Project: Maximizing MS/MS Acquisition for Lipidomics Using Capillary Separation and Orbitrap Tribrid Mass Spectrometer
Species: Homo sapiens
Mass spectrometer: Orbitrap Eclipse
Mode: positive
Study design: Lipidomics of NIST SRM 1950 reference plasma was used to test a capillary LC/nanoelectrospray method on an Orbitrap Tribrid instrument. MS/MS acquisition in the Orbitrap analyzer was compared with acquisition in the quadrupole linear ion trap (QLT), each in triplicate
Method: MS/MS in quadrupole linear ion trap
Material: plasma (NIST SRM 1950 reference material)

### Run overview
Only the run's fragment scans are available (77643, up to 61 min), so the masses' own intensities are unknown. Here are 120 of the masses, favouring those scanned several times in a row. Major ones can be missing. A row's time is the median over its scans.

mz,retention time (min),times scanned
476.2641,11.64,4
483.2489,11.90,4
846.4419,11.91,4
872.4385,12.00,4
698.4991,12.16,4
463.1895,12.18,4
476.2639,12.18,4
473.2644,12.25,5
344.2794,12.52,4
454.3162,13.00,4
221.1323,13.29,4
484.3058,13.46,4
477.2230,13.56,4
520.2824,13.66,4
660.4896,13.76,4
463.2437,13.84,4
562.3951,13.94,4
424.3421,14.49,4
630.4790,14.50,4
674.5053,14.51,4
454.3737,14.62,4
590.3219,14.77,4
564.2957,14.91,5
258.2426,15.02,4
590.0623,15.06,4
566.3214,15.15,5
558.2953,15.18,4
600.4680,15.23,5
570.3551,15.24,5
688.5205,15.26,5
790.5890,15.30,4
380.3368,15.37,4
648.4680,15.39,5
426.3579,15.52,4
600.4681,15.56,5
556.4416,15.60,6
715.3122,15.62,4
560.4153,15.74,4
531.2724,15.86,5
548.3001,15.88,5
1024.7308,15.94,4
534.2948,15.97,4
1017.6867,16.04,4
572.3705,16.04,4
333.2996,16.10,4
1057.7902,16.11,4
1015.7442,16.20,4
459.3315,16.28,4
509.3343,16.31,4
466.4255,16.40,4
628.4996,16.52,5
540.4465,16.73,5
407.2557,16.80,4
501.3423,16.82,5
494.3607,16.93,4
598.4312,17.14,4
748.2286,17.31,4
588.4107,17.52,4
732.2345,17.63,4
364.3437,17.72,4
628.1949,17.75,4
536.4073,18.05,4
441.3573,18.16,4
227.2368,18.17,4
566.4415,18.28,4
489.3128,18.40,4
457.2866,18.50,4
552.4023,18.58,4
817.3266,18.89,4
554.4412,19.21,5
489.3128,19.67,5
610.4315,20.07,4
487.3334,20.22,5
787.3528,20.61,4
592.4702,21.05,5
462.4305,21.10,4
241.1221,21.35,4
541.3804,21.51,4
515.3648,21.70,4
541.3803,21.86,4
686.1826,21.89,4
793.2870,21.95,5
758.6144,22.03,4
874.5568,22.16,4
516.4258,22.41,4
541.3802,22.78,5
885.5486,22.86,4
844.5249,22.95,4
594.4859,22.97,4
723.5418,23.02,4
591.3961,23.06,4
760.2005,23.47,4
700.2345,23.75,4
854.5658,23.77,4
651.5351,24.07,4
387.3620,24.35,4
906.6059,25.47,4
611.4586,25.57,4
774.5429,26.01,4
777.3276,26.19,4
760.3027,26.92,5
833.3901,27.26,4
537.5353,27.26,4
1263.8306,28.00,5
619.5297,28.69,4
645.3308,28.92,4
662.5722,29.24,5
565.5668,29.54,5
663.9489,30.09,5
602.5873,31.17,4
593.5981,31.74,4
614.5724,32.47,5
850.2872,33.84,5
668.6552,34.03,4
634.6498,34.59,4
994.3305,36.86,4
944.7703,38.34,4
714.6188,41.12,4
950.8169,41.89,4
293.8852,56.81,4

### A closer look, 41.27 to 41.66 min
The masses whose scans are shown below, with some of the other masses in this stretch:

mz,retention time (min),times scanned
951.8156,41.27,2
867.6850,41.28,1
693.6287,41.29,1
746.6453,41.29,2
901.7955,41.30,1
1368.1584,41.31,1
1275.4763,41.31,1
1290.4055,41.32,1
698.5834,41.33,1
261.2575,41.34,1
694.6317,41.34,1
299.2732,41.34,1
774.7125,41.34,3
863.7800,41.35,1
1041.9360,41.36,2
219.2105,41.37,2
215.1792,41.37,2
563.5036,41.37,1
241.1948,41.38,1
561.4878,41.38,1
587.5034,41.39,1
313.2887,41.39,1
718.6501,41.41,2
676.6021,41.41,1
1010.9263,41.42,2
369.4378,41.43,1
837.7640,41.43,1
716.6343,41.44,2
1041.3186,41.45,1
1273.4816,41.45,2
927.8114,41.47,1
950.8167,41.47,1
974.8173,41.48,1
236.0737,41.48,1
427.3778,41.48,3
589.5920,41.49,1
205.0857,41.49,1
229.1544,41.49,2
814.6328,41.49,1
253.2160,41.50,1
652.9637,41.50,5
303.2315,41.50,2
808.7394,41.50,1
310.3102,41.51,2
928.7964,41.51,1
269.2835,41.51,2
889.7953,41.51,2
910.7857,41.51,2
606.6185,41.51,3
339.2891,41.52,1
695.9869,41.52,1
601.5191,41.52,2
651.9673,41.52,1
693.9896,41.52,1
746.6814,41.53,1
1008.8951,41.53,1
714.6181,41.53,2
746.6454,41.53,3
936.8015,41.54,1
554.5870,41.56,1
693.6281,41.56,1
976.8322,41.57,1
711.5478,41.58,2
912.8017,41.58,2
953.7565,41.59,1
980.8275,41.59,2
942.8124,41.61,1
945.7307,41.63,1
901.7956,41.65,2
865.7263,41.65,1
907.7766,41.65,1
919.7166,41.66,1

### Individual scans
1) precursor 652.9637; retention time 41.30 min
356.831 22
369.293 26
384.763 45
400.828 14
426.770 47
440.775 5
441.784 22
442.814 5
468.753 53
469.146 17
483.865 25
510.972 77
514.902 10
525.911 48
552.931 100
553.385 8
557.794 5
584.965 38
Reads as inorganic or metal-containing ion.

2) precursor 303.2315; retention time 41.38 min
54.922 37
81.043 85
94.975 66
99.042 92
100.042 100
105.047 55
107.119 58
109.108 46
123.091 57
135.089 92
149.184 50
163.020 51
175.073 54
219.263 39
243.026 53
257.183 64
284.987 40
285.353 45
Best ion formula, uncertain: C20H31O2+. A better scan would help confirm this. Some main peaks are unassigned, so the spectrum may be mixed.

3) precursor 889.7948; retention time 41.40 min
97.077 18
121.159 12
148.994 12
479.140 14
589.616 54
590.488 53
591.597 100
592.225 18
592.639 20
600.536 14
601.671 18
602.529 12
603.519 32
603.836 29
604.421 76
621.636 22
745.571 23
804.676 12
Best ion formula, uncertain: C55H105N2O6+. Another ion of the same compound would help confirm this.

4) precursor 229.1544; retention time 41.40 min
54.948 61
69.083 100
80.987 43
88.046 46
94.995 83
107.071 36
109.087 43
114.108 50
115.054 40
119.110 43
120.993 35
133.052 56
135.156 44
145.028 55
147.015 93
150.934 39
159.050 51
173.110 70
Best ion formula, uncertain: C11H21N2O3+. A better scan would help confirm this. Some main peaks are unassigned, so the spectrum may be mixed.

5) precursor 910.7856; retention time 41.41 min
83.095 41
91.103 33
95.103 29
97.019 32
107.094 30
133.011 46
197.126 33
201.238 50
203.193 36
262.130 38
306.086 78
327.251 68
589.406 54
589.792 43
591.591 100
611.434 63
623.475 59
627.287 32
Ion formula C58H104NO6+; adduct and structure open. Some main peaks are unassigned, so the spectrum may be mixed.

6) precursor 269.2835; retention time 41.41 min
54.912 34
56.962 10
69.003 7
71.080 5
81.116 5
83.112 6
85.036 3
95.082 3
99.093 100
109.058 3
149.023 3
Best ion formula, uncertain: C18H37O+. Possibly formed in the source. Some main peaks are unassigned, so the spectrum may be mixed.

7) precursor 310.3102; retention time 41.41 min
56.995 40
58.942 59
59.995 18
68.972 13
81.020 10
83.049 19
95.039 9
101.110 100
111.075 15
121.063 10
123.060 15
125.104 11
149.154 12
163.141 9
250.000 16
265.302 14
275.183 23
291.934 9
Unknown.

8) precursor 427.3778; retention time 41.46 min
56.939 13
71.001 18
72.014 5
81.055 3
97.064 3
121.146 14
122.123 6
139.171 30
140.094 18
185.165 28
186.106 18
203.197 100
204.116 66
Ion formula C26H51O4+; adduct and structure open. A better scan would help confirm this. Some main peaks are unassigned, so the spectrum may be mixed.

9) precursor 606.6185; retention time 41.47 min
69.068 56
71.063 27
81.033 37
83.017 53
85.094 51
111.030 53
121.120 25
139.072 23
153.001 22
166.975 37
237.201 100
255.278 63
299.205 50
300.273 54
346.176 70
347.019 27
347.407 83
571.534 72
Best ion formula, uncertain: C40H80NO2+. Some main peaks are unassigned, so the spectrum may be mixed.

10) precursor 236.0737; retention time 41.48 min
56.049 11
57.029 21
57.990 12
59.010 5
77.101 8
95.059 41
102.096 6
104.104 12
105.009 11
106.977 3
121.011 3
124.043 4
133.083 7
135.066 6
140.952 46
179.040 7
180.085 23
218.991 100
Unknown.

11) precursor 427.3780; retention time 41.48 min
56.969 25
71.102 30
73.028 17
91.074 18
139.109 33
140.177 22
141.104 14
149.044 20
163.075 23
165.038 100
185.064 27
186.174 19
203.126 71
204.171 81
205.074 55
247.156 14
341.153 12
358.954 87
Ion formula C26H51O4+; adduct and structure open. A better scan would help confirm this. Some main peaks are unassigned, so the spectrum may be mixed.

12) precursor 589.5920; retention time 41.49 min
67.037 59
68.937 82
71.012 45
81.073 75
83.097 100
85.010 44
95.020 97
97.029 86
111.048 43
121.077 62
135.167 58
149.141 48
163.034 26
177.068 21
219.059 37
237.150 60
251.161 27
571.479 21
Unknown.

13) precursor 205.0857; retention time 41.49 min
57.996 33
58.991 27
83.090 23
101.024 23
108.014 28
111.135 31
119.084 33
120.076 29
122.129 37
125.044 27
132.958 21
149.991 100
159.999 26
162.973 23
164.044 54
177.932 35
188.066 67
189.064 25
Mass differences fit C3H2O3 to 119.084.

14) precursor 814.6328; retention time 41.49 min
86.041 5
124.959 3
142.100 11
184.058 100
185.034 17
Best ion formula, uncertain: C46H89NO8P+.

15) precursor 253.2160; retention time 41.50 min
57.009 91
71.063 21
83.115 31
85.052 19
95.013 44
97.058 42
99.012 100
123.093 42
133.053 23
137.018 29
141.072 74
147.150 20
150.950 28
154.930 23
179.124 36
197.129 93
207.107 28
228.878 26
Not annotated.

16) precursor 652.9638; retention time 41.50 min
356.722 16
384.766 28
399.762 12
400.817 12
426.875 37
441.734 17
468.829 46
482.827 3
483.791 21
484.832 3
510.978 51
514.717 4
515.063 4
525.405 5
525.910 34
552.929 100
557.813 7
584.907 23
Reads as inorganic or metal-containing ion.

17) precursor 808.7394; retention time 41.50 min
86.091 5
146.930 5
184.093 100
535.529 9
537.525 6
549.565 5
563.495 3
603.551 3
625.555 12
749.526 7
Best ion formula, uncertain: C50H98NO6+. Some main peaks are unassigned, so the spectrum may be mixed.

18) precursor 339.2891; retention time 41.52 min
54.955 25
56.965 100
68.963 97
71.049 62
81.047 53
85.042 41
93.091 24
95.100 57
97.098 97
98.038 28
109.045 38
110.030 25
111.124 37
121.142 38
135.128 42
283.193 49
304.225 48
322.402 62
No annotation.

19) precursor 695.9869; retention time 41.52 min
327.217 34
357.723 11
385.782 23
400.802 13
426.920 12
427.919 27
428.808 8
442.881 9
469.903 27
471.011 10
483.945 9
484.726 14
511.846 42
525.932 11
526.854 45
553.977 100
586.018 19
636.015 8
Reads as inorganic or metal-containing ion.

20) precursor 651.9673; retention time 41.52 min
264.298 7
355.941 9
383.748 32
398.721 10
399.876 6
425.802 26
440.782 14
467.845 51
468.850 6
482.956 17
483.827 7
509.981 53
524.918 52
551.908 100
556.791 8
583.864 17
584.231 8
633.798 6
Reads as inorganic or metal-containing ion.

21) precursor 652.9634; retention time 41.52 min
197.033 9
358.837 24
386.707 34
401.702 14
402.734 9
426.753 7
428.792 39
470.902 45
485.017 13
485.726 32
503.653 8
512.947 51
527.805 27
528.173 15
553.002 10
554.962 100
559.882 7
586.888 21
Reads as inorganic or metal-containing ion.

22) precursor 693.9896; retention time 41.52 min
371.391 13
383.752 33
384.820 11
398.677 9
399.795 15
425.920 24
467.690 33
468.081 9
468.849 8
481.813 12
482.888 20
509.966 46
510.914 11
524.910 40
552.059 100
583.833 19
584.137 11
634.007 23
Reads as inorganic or metal-containing ion.

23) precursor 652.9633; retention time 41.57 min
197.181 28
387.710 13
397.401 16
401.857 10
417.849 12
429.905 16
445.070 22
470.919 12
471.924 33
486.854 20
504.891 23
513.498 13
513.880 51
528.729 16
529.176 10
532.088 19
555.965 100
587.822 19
Reads as inorganic or metal-containing ion.

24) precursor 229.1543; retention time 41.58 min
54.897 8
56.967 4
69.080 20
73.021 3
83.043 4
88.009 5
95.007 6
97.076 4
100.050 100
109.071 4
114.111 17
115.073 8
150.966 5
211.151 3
Best ion formula, uncertain: C11H21N2O3+. A better scan would help confirm this. Some main peaks are unassigned, so the spectrum may be mixed.

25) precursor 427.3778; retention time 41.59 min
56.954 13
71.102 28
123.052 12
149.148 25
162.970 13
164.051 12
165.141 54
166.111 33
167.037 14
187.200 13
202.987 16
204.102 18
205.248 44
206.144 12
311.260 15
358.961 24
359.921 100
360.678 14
Ion formula C26H51O4+; adduct and structure open. A better scan would help confirm this. Some main peaks are unassigned, so the spectrum may be mixed.

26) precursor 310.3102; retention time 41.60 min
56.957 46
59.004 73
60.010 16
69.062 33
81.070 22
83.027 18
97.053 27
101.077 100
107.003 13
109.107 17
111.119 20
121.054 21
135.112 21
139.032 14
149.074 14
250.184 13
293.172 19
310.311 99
Unassigned.

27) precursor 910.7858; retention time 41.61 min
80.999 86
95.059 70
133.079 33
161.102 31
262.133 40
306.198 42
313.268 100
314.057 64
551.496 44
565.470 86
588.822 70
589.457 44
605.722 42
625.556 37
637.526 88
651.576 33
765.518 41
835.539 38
Ion formula C58H104NO6+; adduct and structure open.

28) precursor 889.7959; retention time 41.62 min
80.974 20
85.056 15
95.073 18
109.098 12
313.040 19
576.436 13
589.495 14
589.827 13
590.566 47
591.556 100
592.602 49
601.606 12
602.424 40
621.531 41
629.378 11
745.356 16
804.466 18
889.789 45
Best ion formula, uncertain: C55H105N2O6+. Another ion of the same compound would help confirm this.

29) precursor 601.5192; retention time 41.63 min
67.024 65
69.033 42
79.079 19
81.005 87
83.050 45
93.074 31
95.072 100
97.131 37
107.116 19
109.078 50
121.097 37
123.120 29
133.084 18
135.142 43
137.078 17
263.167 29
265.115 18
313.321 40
Best ion formula, uncertain: C39H69O4+.

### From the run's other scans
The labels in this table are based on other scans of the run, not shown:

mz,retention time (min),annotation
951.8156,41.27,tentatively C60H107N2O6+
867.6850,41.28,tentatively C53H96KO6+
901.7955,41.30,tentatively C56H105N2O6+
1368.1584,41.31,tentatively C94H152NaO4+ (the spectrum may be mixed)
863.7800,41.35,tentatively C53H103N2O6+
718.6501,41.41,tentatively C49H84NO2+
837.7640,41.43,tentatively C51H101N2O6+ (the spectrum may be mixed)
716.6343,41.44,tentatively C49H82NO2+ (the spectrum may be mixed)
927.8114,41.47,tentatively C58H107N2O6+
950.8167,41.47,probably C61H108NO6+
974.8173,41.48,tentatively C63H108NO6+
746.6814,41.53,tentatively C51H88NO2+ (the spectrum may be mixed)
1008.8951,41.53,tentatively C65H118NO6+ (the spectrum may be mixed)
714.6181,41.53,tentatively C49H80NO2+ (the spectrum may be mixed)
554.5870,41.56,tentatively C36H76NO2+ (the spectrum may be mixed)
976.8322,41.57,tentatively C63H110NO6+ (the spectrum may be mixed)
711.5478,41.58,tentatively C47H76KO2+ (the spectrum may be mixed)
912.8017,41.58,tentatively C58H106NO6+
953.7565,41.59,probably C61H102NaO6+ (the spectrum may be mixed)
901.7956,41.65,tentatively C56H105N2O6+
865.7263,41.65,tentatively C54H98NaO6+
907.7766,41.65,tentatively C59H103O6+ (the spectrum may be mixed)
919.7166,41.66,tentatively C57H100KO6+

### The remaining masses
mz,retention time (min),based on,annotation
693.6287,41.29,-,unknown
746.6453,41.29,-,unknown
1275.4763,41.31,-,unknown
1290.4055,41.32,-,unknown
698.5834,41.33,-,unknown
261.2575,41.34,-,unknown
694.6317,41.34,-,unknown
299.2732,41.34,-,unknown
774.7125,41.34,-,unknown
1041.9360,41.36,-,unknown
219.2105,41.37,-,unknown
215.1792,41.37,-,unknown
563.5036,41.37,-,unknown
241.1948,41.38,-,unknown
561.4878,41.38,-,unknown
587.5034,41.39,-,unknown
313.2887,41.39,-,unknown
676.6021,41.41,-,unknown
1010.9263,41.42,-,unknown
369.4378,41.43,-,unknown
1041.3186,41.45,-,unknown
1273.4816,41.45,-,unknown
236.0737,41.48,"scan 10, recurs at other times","unknown (perhaps background, or a peak's tail)"
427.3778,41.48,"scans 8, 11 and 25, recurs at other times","probably C26H51O4+ (the spectrum may be mixed) (perhaps background, or a peak's tail)"
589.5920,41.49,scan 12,unknown
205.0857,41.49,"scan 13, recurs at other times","unknown (perhaps background, or a peak's tail)"
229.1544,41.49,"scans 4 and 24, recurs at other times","tentatively C11H21N2O3+ (the spectrum may be mixed) (perhaps background, or a peak's tail)"
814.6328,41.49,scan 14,tentatively C46H89NO8P+
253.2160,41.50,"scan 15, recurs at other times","unknown (perhaps background, or a peak's tail)"
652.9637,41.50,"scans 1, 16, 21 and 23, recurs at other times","probably an inorganic or metal-containing ion (perhaps background, or a peak's tail)"
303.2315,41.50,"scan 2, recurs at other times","tentatively C20H31O2+ (the spectrum may be mixed) (perhaps background, or a peak's tail)"
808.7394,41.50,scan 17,tentatively C50H98NO6+ (the spectrum may be mixed)
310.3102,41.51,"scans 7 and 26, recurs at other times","unknown (perhaps background, or a peak's tail)"
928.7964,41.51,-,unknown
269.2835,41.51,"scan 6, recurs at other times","tentatively C18H37O+ (the spectrum may be mixed) (perhaps background, or a peak's tail)"
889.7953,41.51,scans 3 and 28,tentatively C55H105N2O6+
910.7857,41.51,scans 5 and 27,probably C58H104NO6+ (the spectrum may be mixed)
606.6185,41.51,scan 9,tentatively C40H80NO2+ (the spectrum may be mixed)
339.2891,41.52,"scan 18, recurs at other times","unknown (perhaps background, or a peak's tail)"
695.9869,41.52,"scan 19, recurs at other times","probably an inorganic or metal-containing ion (perhaps background, or a peak's tail)"
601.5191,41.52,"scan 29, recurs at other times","tentatively C39H69O4+ (perhaps background, or a peak's tail)"
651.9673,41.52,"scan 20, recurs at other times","probably an inorganic or metal-containing ion (perhaps background, or a peak's tail)"
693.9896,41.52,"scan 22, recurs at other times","probably an inorganic or metal-containing ion (perhaps background, or a peak's tail)"
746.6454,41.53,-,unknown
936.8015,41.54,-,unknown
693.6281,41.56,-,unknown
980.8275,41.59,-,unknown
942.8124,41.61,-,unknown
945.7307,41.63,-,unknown